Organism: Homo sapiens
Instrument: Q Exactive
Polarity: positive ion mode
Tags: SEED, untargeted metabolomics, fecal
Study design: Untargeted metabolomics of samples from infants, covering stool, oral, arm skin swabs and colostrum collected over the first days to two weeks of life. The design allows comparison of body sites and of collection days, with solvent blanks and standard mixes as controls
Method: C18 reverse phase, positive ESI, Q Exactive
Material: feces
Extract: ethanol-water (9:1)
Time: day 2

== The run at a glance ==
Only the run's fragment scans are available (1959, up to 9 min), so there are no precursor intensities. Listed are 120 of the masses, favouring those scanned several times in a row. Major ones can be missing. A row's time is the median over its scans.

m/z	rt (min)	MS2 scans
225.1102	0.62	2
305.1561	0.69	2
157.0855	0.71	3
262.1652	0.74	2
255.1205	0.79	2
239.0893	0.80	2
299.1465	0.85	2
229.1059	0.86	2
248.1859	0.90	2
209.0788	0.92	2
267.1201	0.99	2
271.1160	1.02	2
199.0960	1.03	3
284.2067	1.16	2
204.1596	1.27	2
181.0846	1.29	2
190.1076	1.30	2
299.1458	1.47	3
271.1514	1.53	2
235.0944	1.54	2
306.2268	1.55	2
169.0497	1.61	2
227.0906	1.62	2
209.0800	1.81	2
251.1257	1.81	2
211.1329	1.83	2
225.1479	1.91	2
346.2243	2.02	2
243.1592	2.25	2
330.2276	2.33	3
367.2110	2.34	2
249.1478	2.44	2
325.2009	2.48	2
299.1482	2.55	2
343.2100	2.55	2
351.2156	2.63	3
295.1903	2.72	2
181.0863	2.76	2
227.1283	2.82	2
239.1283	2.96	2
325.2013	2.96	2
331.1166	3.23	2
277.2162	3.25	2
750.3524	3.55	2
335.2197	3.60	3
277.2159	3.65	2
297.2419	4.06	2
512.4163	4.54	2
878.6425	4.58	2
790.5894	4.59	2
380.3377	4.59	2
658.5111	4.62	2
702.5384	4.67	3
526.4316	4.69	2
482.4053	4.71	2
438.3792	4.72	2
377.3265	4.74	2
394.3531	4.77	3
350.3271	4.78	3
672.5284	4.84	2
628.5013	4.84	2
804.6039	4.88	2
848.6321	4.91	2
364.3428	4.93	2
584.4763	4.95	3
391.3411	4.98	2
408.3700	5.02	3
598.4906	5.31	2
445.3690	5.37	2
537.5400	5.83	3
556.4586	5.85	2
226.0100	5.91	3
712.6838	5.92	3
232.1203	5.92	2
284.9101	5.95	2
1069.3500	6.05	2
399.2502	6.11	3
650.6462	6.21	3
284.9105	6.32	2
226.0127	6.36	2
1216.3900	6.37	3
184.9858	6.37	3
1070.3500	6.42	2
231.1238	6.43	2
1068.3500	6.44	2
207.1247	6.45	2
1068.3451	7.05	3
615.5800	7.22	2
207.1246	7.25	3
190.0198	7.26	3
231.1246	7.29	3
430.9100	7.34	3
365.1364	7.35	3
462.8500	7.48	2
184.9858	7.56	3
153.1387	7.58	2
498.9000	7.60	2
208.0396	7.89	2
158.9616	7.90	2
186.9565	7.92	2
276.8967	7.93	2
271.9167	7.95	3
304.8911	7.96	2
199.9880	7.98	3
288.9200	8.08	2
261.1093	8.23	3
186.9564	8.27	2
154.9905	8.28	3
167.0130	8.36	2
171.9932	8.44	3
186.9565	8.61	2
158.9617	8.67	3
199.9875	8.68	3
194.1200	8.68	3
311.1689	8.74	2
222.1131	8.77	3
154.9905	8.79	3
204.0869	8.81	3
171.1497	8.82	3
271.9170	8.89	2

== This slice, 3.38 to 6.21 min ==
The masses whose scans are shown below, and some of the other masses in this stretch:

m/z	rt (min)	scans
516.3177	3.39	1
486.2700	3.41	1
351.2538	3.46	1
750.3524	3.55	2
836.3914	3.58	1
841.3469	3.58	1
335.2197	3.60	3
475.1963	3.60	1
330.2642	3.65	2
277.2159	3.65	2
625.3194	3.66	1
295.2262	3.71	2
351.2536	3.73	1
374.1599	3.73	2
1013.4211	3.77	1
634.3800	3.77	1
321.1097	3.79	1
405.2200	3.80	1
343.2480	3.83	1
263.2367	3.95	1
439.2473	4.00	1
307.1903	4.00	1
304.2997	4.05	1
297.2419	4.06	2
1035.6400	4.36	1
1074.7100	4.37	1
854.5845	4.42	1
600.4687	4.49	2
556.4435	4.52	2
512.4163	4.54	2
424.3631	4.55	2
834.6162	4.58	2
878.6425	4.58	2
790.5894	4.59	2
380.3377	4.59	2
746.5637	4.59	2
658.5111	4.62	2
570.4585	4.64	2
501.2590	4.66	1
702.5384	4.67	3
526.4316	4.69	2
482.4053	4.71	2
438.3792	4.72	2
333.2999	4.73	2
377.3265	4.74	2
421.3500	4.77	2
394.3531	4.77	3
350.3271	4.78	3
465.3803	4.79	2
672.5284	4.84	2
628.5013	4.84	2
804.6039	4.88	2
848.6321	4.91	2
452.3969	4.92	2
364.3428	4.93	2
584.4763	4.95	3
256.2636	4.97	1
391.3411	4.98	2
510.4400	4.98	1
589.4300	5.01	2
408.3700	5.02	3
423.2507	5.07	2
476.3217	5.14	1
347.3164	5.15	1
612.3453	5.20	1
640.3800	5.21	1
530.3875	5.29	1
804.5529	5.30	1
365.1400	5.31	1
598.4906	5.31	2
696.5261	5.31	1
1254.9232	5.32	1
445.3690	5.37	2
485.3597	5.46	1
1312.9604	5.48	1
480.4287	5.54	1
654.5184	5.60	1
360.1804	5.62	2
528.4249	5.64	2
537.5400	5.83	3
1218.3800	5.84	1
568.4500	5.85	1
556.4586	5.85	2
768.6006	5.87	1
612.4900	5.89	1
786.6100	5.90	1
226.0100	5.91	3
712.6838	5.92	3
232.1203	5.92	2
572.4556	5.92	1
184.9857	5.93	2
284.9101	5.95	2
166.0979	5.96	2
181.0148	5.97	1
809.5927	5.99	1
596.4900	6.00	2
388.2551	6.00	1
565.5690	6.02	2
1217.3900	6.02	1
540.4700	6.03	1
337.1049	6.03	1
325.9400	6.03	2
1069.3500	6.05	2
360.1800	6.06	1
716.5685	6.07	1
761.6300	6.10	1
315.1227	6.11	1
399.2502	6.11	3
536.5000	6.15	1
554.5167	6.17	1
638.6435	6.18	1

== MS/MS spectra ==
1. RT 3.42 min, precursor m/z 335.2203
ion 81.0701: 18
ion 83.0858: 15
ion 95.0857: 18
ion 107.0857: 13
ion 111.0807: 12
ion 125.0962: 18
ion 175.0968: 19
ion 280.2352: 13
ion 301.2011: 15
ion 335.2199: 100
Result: Ion formula probably C18H32NaO4+.
Fragment ions:
335.2199 = C18H32NaO4+ (precursor)
175.0968 = C8H15O4+ (loss of C10H17Na)
125.0962 = C8H13O+
111.0807 = C7H11O+
107.0857 = C8H11+
95.0857 = C7H11+
83.0858 = C6H11+
81.0701 = C6H9+

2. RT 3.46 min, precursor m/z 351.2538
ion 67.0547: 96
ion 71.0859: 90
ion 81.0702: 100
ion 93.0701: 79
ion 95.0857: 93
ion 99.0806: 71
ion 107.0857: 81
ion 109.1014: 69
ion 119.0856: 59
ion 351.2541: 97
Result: A weak lead: MG 18:3;O, C21H36O5, [M+H-H2O]+.
Fragment ions:
351.2541 = C21H35O4+ (precursor)
119.0856 = C9H11+
109.1014 = C8H13+
107.0857 = C8H11+
99.0806 = C6H11O+
95.0857 = C7H11+
93.0701 = C7H9+
81.0702 = C6H9+
71.0859 = C5H11+
67.0547 = C5H7+

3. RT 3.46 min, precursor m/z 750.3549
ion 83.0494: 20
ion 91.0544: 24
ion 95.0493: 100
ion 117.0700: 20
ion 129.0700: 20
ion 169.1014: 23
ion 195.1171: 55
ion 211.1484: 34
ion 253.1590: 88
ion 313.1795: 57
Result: C34H56NO17+; most likely C34H52O17 as [M+NH4]+. No structure assigned.
Fragment ions:
313.1795 = C20H25O3+
253.1590 = C18H21O+
211.1484 = C16H19+
195.1171 = C15H15+
169.1014 = C13H13+
129.0700 = C10H9+
117.0700 = C9H9+
95.0493 = C6H7O+
91.0544 = C7H7+
83.0494 = C5H7O+

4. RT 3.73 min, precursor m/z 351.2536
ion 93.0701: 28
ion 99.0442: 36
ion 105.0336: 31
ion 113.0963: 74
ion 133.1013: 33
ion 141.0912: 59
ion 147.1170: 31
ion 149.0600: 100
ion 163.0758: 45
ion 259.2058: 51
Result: C21H35O4+; most likely C21H34O4 as [M+H]+. No structure assigned.
Fragment ions:
259.2058 = C18H27O+ (loss of C3H8O3)
163.0758 = C10H11O2+ (loss of C11H24O2)
149.0600 = C9H9O2+
147.1170 = C11H15+
141.0912 = C8H13O2+
133.1013 = C10H13+
113.0963 = C7H13O+
105.0336 = C7H5O+
99.0442 = C5H7O2+
93.0701 = C7H9+

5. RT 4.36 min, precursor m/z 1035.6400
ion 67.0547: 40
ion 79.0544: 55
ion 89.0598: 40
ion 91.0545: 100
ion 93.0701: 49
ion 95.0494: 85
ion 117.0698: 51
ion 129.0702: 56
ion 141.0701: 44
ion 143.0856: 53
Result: Small ions: 143.0856 C11H11+, 141.0701 C11H9+, 129.0702 C10H9+, 117.0698 C9H9+, 93.0701 C7H9+, 91.0545 C7H7+, 89.0598 C4H9O2+, 79.0544 C6H7+, 67.0547 C5H7+.

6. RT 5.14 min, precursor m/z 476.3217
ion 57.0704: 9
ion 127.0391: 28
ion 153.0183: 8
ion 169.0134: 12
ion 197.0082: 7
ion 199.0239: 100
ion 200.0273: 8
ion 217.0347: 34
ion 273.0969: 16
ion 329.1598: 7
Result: Ion formula probably C24H46NO8+.
Fragment ions:
217.0347 = C8H9O7+
199.0239 = C8H7O6+
197.0082 = C8H5O6+
169.0134 = C7H5O5+
153.0183 = C7H5O4+
127.0391 = C6H7O3+
57.0704 = C4H9+

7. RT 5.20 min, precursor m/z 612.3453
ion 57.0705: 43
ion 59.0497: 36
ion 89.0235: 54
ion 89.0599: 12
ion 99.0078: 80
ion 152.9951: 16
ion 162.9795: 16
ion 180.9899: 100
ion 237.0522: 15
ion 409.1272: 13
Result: Tentative formulas, best first: C35H51NO6P+ 0.12. Small ions: 99.0078 C4H3O3+, 89.0599 C4H9O2+, 89.0235 C3H5O3+, 59.0497 C3H7O+, 57.0705 C4H9+.

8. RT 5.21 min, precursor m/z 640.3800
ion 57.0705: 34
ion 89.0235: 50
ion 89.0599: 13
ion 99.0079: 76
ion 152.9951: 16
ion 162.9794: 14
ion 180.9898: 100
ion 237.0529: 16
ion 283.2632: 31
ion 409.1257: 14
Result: Small ions: 99.0079 C4H3O3+, 89.0599 C4H9O2+, 89.0235 C3H5O3+, 57.0705 C4H9+.

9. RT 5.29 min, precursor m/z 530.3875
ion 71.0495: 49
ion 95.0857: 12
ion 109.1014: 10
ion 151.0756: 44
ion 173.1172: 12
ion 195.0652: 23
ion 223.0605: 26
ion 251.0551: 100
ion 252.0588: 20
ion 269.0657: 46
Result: Ion formula probably C32H52NO5+. A better scan would help confirm this.
Fragment ions:
223.0605 = C11H11O5+
195.0652 = C10H11O4+
173.1172 = C9H17O3+
151.0756 = C9H11O2+
109.1014 = C8H13+
95.0857 = C7H11+
71.0495 = C4H7O+

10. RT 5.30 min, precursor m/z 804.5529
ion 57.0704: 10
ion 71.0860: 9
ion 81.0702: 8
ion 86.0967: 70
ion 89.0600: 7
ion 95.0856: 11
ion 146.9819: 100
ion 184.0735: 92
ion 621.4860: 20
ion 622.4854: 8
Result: Ion formula probably C44H80NNaO8P+. Likely class: Glycerophospholipids.
Fragment ions:
146.9819 = C2H5NaO4P+
95.0856 = C7H11+
86.0967 = C5H12N+
81.0702 = C6H9+
71.0860 = C5H11+
57.0704 = C4H9+

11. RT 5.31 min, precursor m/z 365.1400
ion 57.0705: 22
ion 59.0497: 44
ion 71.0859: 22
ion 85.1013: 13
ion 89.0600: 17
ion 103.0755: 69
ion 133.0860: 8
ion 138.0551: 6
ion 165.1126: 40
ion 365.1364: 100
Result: Tentative formulas, best first: C22H21O5+ 0.25. Small ions: 89.0600 C4H9O2+, 85.1013 C6H13+, 71.0859 C5H11+, 59.0497 C3H7O+, 57.0705 C4H9+.

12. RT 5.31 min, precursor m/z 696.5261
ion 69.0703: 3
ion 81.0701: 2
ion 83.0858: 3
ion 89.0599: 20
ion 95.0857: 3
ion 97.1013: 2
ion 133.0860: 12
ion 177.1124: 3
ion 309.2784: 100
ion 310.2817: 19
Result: [M+NH4]+ of C36H70O11; a weak lead is CCCCCCCCC=CCCCCCCCC(=O)OCCOCCOCCOCCOCCOCCOCCOCCOCCO or something close to it. Likely class: Fatty Acyls.
Fragment ions:
309.2784 = C20H37O2+
133.0860 = C6H13O3+
89.0599 = C4H9O2+

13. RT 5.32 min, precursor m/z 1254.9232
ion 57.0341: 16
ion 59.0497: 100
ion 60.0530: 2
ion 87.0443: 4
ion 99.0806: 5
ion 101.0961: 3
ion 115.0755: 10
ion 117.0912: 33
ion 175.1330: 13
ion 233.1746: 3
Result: [M+NH4]+ of C63H128O22, probably CC(O)COC(C)COC(C)COC(C)COC(C)COC(C)COC(C)COC(C)COC(C)COC(C)COC(C)COC(C)COC(C)COC(C)COC(C)COC(C)COC(C)COC(C)COC(C)COC(C)COC(C)CO.
Possible structures for C63H128O22 [M+NH4]+ (probability):
74% CC(O)COC(C)COC(C)COC(C)COC(C)COC(C)COC(C)COC(C)COC(C)COC(C)COC(C)COC(C)COC(C)COC(C)COC(C)COC(C)COC(C)COC(C)COC(C)COC(C)COC(C)CO
26% none of these
Fragment ions:
175.1330 = C9H19O3+
117.0912 = C6H13O2+
115.0755 = C6H11O2+
99.0806 = C6H11O+
87.0443 = C4H7O2+
59.0497 = C3H7O+
57.0341 = C3H5O+

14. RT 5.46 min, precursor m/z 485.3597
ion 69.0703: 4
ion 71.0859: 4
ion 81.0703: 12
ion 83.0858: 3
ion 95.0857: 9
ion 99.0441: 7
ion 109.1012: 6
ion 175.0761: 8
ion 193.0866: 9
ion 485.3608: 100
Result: Ion formula probably C31H49O4+. A better scan would help confirm this.
Fragment ions:
485.3608 = C31H49O4+ (precursor)
193.0866 = C11H13O3+
175.0761 = C11H11O2+
109.1012 = C8H13+
99.0441 = C5H7O2+
95.0857 = C7H11+
83.0858 = C6H11+
81.0703 = C6H9+
71.0859 = C5H11+
69.0703 = C5H9+

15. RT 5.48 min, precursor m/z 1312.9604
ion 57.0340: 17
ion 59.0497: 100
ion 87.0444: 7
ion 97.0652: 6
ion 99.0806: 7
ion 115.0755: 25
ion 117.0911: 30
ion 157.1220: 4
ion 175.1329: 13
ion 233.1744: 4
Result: Ion formula probably C66H138NO23+.
Possible structures for C66H134O23 [M+NH4]+ (probability):
18% CC(O)COC(C)COC(C)COC(C)COC(C)COC(C)COC(C)COC(C)COC(C)COC(C)COC(C)COC(C)COC(C)COC(C)COC(C)COC(C)COC(C)COC(C)COC(C)COC(C)COC(C)COC(C)CO
82% none of these
Fragment ions:
233.1744 = C12H25O4+
175.1329 = C9H19O3+
157.1220 = C9H17O2+
117.0911 = C6H13O2+
115.0755 = C6H11O2+
99.0806 = C6H11O+
97.0652 = C6H9O+
87.0444 = C4H7O2+
59.0497 = C3H7O+
57.0340 = C3H5O+

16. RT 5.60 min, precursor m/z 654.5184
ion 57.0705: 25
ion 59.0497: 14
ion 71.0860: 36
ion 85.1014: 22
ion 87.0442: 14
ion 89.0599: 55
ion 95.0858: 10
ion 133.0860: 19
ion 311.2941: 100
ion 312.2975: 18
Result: [M+NH4]+ of C34H68O10; a weak lead is CCCCCCCCCCCCCCCCCC(=O)OCCOCCOCCOCCOCCOCCOCCOCCO or something close to it. Likely class: Fatty Acyls.
Possible structures for C34H68O10 [M+NH4]+ (probability):
32% CCCCCCCCCCCCCCCCCC(=O)OCCOCCOCCOCCOCCOCCOCCOCCO
68% none of these
Fragment ions:
311.2941 = C20H39O2+
95.0858 = C7H11+
87.0442 = C4H7O2+
85.1014 = C6H13+
71.0860 = C5H11+
59.0497 = C3H7O+
57.0705 = C4H9+

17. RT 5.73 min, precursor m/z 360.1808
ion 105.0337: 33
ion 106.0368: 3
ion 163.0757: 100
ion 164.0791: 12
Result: [M+NH4]+ of C20H22O5; best candidate, uncertain: Di(propylene glycol) dibenzoate, CC(COCC(C)OC(=O)c1ccccc1)OC(=O)c1ccccc1. Likely class: Benzene and substituted derivatives.
Possible structures for C20H22O5 [M+NH4]+ (probability):
63% Di(propylene glycol) dibenzoate, CC(COCC(C)OC(=O)c1ccccc1)OC(=O)c1ccccc1
14% 2-(2-benzoyloxypropoxy)propyl benzoate, CC(COC(=O)c1ccccc1)OCC(C)OC(=O)c1ccccc1
6% 2-(1-benzoyloxypropan-2-yloxy)propyl benzoate, CC(COC(=O)c1ccccc1)OC(C)COC(=O)c1ccccc1
4% 3-(3-benzoyloxypropoxy)propyl benzoate, O=C(OCCCOCCCOC(=O)c1ccccc1)c1ccccc1
13% none of these
Fragment ions:
163.0757 = C10H11O2+ (loss of C10H15NO3)
105.0337 = C7H5O+

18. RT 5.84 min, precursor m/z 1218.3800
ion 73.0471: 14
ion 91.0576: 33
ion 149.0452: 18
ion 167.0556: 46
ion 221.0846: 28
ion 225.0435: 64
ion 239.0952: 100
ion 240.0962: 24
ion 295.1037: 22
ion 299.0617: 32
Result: Reads as siloxane background ion.

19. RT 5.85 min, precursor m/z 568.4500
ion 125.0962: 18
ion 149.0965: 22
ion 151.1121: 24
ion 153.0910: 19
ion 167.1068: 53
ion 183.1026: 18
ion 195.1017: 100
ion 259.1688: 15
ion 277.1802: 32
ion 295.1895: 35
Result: Tentative formulas, best first: C33H63NO4P+ 0.16.

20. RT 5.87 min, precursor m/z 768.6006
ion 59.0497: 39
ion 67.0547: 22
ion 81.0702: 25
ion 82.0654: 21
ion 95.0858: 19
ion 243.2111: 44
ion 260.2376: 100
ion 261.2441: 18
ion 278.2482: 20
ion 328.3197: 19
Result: A weak lead: HexCer 38:3;O3, C44H81NO9, [M+H]+.
Fragment ions:
328.3197 = C20H42NO2+
278.2482 = C18H32NO+
261.2441 = C15H33O3+
260.2376 = C18H30N+
243.2111 = C18H27+
95.0858 = C7H11+
82.0654 = C5H8N+
81.0702 = C6H9+
67.0547 = C5H7+
59.0497 = C3H7O+

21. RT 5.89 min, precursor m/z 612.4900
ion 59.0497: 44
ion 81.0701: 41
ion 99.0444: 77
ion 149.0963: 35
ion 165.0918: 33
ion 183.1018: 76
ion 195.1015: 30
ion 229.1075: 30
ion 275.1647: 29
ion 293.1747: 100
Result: Small ions: 81.0701 C6H9+, 59.0497 C3H7O+.

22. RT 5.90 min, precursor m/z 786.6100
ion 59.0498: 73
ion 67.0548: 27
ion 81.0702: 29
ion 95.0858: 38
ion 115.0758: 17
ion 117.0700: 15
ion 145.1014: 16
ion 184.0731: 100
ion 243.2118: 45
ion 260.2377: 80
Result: Small ions: 145.1014 C11H13+, 117.0700 C9H9+, 95.0858 C7H11+, 81.0702 C6H9+, 67.0548 C5H7+, 59.0498 C3H7O+.

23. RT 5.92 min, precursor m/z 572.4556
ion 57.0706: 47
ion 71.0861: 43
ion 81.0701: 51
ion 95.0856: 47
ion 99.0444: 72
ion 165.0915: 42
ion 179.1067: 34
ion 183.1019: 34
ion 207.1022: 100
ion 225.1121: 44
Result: Ion formula probably C32H62NO7+.
Fragment ions:
225.1121 = C12H17O4+
207.1022 = C12H15O3+
183.1019 = C10H15O3+
179.1067 = C11H15O2+
165.0915 = C10H13O2+
99.0444 = C5H7O2+
95.0856 = C7H11+
81.0701 = C6H9+
71.0861 = C5H11+
57.0706 = C4H9+

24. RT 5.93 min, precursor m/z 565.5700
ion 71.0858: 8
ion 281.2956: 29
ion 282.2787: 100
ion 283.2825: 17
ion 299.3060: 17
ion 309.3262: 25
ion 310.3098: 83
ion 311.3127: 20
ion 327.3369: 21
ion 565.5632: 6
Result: [M+H]+ of C36H72N2O2; probably N-[2-(hexadecanoylamino)ethyl]octadecanamide, CCCCCCCCCCCCCCCCCC(=O)NCCNC(=O)CCCCCCCCCCCCCCC or a near isomer. Likely class: Fatty Acyls.
Fragment ions:
565.5632 = C36H73N2O2+ (precursor)
327.3369 = C20H43N2O+
310.3098 = C20H40NO+
309.3262 = C20H41N2+
299.3060 = C18H39N2O+
282.2787 = C18H36NO+
281.2956 = C18H37N2+
71.0858 = C5H11+

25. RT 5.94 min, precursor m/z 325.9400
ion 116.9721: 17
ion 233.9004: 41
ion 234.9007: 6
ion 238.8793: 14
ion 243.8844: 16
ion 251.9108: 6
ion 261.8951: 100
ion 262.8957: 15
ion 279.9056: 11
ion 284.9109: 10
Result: Reads as inorganic or metal-containing ion.

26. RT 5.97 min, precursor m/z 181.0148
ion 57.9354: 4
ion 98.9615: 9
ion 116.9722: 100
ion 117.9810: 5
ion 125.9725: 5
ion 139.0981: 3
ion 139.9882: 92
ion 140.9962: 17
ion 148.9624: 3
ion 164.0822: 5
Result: Reads as inorganic or metal-containing ion.

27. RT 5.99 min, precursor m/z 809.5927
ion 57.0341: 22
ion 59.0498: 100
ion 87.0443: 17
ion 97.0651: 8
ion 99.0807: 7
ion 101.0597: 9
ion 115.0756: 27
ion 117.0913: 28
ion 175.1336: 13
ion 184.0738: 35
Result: Small ions: 87.0443 C4H7O2+, 59.0498 C3H7O+, 57.0341 C3H5O+.

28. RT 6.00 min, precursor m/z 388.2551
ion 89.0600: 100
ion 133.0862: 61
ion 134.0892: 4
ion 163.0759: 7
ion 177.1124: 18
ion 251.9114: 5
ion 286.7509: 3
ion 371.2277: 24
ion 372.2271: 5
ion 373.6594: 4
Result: [M+NH4]+ of C16H34O9, probably Octaethylene glycol, OCCOCCOCCOCCOCCOCCOCCOCCO. Likely class: Organooxygen compounds.
Possible structures for C16H34O9 [M+NH4]+ (probability):
89% Octaethylene glycol, OCCOCCOCCOCCOCCOCCOCCOCCO
11% none of these
Fragment ions:
371.2277 = C16H35O9+ (loss of NH3)
177.1124 = C8H17O4+ (*CCOCCOCCOCCO)
163.0759 = C10H11O2+
133.0862 = C6H13O3+ (*CCOCCOCCO)
89.0600 = C4H9O2+ (*CCOCCO)

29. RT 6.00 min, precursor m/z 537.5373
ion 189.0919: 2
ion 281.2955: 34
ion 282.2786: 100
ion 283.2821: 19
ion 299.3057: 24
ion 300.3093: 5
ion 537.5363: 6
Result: [M+H]+ of C34H68N2O2; a weak lead is N-[2-(hexadecanoylamino)ethyl]hexadecanamide, CCCCCCCCCCCCCCCC(=O)NCCNC(=O)CCCCCCCCCCCCCCC or something close to it. Likely class: Fatty Acyls.
Fragment ions:
537.5363 = C34H69N2O2+ (precursor)
299.3057 = C18H39N2O+
282.2786 = C18H36NO+
281.2955 = C18H37N2+

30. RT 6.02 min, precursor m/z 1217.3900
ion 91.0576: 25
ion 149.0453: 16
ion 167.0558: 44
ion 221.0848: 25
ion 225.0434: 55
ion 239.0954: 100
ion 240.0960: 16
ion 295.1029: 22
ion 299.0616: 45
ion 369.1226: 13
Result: Reads as siloxane background ion.

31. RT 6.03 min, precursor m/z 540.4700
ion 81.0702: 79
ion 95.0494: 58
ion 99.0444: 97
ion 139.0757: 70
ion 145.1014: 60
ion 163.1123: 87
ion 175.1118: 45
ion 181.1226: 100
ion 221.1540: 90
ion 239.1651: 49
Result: Small ions: 145.1014 C11H13+, 81.0702 C6H9+.

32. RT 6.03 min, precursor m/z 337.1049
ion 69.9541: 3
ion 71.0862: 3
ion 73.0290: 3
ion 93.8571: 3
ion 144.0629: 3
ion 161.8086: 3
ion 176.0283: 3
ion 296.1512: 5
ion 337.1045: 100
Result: Ion formula probably C18H18NaO5+. A better scan would help confirm this.

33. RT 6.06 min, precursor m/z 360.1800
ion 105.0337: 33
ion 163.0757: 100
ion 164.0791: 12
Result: [M+NH4]+ of C20H22O5; best candidate, uncertain: Di(propylene glycol) dibenzoate, CC(COCC(C)OC(=O)c1ccccc1)OC(=O)c1ccccc1. Likely class: Benzene and substituted derivatives.
Possible structures for C20H22O5 [M+NH4]+ (probability):
63% Di(propylene glycol) dibenzoate, CC(COCC(C)OC(=O)c1ccccc1)OC(=O)c1ccccc1
14% 2-(2-benzoyloxypropoxy)propyl benzoate, CC(COC(=O)c1ccccc1)OCC(C)OC(=O)c1ccccc1
6% 2-(1-benzoyloxypropan-2-yloxy)propyl benzoate, CC(COC(=O)c1ccccc1)OC(C)COC(=O)c1ccccc1
4% 3-(3-benzoyloxypropoxy)propyl benzoate, O=C(OCCCOCCCOC(=O)c1ccccc1)c1ccccc1
13% none of these
Fragment ions:
163.0757 = C10H11O2+ (loss of C10H15NO3)
105.0337 = C7H5O+

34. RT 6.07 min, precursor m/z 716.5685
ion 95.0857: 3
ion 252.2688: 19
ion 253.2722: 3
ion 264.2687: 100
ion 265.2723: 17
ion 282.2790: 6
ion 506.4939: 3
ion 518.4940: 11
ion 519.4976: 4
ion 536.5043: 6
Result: Likely the lipid HexCer 34:1;O3 (C40H77NO9, [M+H]+).
Fragment ions:
536.5043 = C34H66NO3+ (loss of C6H12O6)
518.4940 = C34H64NO2+ (loss of C6H14O7)
282.2790 = C18H36NO+
264.2687 = C18H34N+
252.2688 = C17H34N+

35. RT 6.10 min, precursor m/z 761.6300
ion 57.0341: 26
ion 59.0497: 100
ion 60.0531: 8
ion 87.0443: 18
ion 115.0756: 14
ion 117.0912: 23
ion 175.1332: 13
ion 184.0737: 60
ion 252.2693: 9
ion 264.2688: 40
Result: Small ions: 87.0443 C4H7O2+, 59.0497 C3H7O+, 57.0341 C3H5O+.

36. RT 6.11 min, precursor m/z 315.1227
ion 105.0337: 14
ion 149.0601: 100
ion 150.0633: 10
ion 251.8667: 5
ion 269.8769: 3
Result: [M+H]+ of C18H18O5, probably Diethylene glycol dibenzoate, O=C(OCCOCCOC(=O)c1ccccc1)c1ccccc1.
Possible structures for C18H18O5 [M+H]+ (probability):
84% Diethylene glycol dibenzoate, O=C(OCCOCCOC(=O)c1ccccc1)c1ccccc1
16% none of these
Fragment ions:
149.0601 = C9H9O2+ (*CCOC(=O)c1ccccc1)
105.0337 = C7H5O+ benzoyl

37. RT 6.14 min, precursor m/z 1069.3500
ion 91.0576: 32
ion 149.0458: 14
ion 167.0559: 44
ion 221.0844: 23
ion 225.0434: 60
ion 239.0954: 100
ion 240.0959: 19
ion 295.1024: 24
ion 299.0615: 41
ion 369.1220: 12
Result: Reads as siloxane background ion.

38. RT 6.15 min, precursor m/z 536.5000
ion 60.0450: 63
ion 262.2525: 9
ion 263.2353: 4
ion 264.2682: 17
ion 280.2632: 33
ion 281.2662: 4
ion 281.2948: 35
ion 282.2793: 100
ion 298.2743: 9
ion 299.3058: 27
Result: C34H66NO3+; most likely C34H67NO4 as [M+H-H2O]+. No structure assigned. A better scan would help confirm this.
Fragment ions:
298.2743 = C18H36NO2+
282.2793 = C18H36NO+
280.2632 = C18H34NO+
264.2682 = C18H34N+
262.2525 = C18H32N+
60.0450 = C2H6NO+

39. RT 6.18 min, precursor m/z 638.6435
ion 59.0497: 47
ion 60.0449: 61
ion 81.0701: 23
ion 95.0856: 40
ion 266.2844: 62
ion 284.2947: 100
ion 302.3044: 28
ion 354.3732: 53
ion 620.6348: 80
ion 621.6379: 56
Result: A weak lead: Cer 41:0;O2, C41H83NO3, [M+H]+.
Fragment ions:
620.6348 = C41H82NO2+ (loss of H2O)
354.3732 = C23H48NO+
302.3044 = C18H40NO2+
284.2947 = C18H38NO+
266.2844 = C18H36N+
95.0856 = C7H11+
81.0701 = C6H9+
60.0449 = C2H6NO+
59.0497 = C3H7O+

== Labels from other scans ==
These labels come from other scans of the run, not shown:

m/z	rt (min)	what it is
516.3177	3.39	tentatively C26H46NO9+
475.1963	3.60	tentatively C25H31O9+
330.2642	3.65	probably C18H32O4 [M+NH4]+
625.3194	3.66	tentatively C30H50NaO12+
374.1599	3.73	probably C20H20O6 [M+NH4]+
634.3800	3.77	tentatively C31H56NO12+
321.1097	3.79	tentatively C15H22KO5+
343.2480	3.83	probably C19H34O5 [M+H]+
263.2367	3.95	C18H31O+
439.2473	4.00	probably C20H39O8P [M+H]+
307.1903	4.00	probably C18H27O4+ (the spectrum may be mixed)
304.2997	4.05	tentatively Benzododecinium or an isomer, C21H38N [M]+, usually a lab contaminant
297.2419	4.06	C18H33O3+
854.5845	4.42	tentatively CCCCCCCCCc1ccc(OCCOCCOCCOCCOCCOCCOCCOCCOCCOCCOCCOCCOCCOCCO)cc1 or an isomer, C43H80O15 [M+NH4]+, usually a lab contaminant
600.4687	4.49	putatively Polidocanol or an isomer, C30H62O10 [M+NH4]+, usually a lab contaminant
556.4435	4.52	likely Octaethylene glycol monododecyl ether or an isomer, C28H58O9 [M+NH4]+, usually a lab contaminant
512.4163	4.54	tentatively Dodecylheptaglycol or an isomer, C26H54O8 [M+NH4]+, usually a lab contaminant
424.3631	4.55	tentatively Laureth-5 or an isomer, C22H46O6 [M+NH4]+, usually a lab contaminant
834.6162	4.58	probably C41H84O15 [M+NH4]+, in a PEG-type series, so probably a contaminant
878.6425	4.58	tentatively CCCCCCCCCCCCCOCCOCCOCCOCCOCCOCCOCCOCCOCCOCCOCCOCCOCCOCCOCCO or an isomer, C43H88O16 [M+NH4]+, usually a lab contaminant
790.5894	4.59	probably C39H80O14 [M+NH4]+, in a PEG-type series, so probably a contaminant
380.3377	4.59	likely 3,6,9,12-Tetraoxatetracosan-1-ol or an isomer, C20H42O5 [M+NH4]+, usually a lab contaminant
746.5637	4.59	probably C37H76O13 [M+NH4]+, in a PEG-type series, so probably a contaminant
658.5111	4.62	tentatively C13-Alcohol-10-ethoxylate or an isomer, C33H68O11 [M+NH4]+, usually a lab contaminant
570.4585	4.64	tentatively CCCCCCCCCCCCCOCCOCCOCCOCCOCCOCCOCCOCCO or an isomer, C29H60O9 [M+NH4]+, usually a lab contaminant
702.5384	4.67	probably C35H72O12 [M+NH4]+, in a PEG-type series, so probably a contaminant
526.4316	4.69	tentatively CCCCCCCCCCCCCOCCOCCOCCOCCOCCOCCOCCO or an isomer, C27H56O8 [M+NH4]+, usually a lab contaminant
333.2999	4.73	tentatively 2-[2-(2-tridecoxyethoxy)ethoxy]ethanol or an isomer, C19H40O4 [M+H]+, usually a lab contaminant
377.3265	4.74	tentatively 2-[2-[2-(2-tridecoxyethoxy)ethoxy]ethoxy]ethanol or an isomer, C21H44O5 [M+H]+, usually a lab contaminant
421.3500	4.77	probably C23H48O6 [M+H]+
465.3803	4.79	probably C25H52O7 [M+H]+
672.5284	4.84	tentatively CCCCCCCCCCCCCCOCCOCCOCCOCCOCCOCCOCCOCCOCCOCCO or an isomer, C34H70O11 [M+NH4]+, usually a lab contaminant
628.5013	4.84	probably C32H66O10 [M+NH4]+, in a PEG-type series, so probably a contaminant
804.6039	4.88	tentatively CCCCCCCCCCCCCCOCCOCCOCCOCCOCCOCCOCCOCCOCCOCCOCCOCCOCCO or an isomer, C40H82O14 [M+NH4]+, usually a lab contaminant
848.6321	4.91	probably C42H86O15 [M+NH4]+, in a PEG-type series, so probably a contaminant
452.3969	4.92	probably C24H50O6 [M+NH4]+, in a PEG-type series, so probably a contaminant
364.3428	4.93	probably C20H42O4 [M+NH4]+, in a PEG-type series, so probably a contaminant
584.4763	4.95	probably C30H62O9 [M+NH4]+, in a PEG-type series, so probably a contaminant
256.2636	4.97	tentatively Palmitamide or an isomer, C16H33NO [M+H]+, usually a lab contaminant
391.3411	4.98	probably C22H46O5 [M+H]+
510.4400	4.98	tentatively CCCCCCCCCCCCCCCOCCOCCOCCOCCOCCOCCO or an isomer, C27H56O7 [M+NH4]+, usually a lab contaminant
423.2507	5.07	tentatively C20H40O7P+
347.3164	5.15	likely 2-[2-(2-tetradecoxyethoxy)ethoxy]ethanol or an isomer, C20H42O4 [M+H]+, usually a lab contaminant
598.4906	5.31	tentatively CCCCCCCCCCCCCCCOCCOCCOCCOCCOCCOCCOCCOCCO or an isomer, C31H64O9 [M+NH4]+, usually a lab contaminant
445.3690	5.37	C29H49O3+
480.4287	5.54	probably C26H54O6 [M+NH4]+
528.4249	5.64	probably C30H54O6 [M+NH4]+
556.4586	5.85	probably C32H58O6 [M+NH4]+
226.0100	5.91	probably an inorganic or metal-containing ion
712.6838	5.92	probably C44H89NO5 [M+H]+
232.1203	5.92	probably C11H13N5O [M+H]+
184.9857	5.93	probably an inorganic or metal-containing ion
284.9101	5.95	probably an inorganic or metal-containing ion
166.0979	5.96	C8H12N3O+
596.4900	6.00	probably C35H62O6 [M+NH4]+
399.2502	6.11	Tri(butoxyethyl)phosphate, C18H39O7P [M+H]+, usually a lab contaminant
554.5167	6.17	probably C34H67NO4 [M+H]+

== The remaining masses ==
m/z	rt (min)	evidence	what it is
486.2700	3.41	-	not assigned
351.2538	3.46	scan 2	tentatively MG 18:3;O, C21H36O5 [M+H-H2O]+
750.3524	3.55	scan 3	probably C34H52O17 [M+NH4]+
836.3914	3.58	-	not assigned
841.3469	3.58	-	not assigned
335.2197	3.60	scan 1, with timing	probably [M+Na]+ of the molecule that gives 330.2642 (C18H32O4)
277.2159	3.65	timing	probably [M+H-2H2O]+ of the molecule that gives 330.2642 (C18H32O4)
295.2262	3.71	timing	probably [M+H-H2O]+ of the molecule that gives 330.2642 (C18H32O4)
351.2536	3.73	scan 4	probably C21H34O4 [M+H]+
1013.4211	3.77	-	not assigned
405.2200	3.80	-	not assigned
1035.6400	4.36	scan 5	not assigned
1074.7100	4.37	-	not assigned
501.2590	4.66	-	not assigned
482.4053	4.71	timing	probably [M+NH4]+ of the molecule that gives 465.3803 (C25H52O7)
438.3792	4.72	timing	probably [M+NH4]+ of the molecule that gives 421.3500 (C23H48O6)
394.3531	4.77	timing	probably [M+NH4]+ of the molecule that gives 377.3265 (C21H44O5), usually a lab contaminant
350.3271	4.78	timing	probably [M+NH4]+ of the molecule that gives 333.2999 (tentatively 2-[2-(2-tridecoxyethoxy)ethoxy]ethanol or an isomer), usually a lab contaminant
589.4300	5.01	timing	probably [M+Na]+ of the molecule that gives 584.4763 (C30H62O9), in a PEG-type series, so probably a contaminant
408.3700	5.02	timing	probably [M+NH4]+ of the molecule that gives 391.3411 (C22H46O5)
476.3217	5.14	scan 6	tentatively C24H46NO8+
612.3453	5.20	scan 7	not assigned
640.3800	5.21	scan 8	not assigned
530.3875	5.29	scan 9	tentatively C32H52NO5+
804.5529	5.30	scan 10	tentatively C44H80NNaO8P+
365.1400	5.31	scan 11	not assigned
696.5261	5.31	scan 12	tentatively CCCCCCCCC=CCCCCCCCC(=O)OCCOCCOCCOCCOCCOCCOCCOCCOCCO or an isomer, C36H70O11 [M+NH4]+, usually a lab contaminant
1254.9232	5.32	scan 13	likely CC(O)COC(C)COC(C)COC(C)COC(C)COC(C)COC(C)COC(C)COC(C)COC(C)COC(C)COC(C)COC(C)COC(C)COC(C)COC(C)COC(C)COC(C)COC(C)COC(C)COC(C)CO, C63H128O22 [M+NH4]+, usually a lab contaminant
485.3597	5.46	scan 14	tentatively C31H49O4+
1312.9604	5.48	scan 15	tentatively C66H138NO23+
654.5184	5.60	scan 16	tentatively CCCCCCCCCCCCCCCCCC(=O)OCCOCCOCCOCCOCCOCCOCCOCCO or an isomer, C34H68O10 [M+NH4]+, usually a lab contaminant
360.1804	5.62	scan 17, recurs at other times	tentatively Di(propylene glycol) dibenzoate, C20H22O5 [M+NH4]+, usually a lab contaminant (perhaps background, or a peak's tail)
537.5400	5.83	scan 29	tentatively N-[2-(hexadecanoylamino)ethyl]hexadecanamide or an isomer, C34H68N2O2 [M+H]+, usually a lab contaminant
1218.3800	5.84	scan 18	probably a siloxane background ion
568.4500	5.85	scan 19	not assigned
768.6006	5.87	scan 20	tentatively HexCer 38:3;O3, C44H81NO9 [M+H]+
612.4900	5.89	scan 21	not assigned
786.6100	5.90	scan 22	not assigned
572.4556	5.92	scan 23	tentatively C32H62NO7+
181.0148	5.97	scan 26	probably an inorganic or metal-containing ion
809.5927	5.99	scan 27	not assigned
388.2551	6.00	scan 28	likely Octaethylene glycol, C16H34O9 [M+NH4]+, usually a lab contaminant
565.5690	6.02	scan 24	likely N-[2-(hexadecanoylamino)ethyl]octadecanamide or an isomer, C36H72N2O2 [M+H]+, usually a lab contaminant
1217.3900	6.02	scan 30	probably a siloxane background ion
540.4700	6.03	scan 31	not assigned
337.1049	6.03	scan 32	tentatively C18H18NaO5+
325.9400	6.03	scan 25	probably an inorganic or metal-containing ion
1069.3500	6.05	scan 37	probably a siloxane background ion
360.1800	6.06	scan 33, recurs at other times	tentatively Di(propylene glycol) dibenzoate, C20H22O5 [M+NH4]+, usually a lab contaminant (perhaps background, or a peak's tail)
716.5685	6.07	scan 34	likely HexCer 34:1;O3, C40H77NO9 [M+H]+
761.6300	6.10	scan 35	not assigned
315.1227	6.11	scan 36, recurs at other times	likely Diethylene glycol dibenzoate, C18H18O5 [M+H]+, usually a lab contaminant (perhaps background, or a peak's tail)
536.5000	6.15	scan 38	probably C34H67NO4 [M+H-H2O]+
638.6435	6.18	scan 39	tentatively Cer 41:0;O2, C41H83NO3 [M+H]+

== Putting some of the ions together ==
- At 3.65 min, 4 masses probably come from one molecule, C18H32O4: 330.2642 [M+NH4]+, 335.2197 [M+Na]+, 295.2262 [M+H-H2O]+ and 277.2159 [M+H-2H2O]+.
- At 4.73 min, 2 masses probably come from one molecule, tentatively 2-[2-(2-tridecoxyethoxy)ethoxy]ethanol or an isomer (C19H40O4), usually a lab contaminant: 333.2999 [M+H]+ and 350.3271 [M+NH4]+.
- At 4.74 min, 2 masses probably come from one molecule, tentatively 2-[2-[2-(2-tridecoxyethoxy)ethoxy]ethoxy]ethanol or an isomer (C21H44O5), usually a lab contaminant: 377.3265 [M+H]+ and 394.3531 [M+NH4]+.
- At 4.77 min, 2 masses probably come from one molecule, C23H48O6: 421.3500 [M+H]+ and 438.3792 [M+NH4]+.
- At 4.79 min, 2 masses probably come from one molecule, C25H52O7: 465.3803 [M+H]+ and 482.4053 [M+NH4]+.
- At 4.95 min, 2 masses probably come from one molecule, C30H62O9, in a PEG-type series, so probably a contaminant: 584.4763 [M+NH4]+ and 589.4300 [M+Na]+.
- At 4.98 min, 2 masses probably come from one molecule, C22H46O5: 391.3411 [M+H]+ and 408.3700 [M+NH4]+.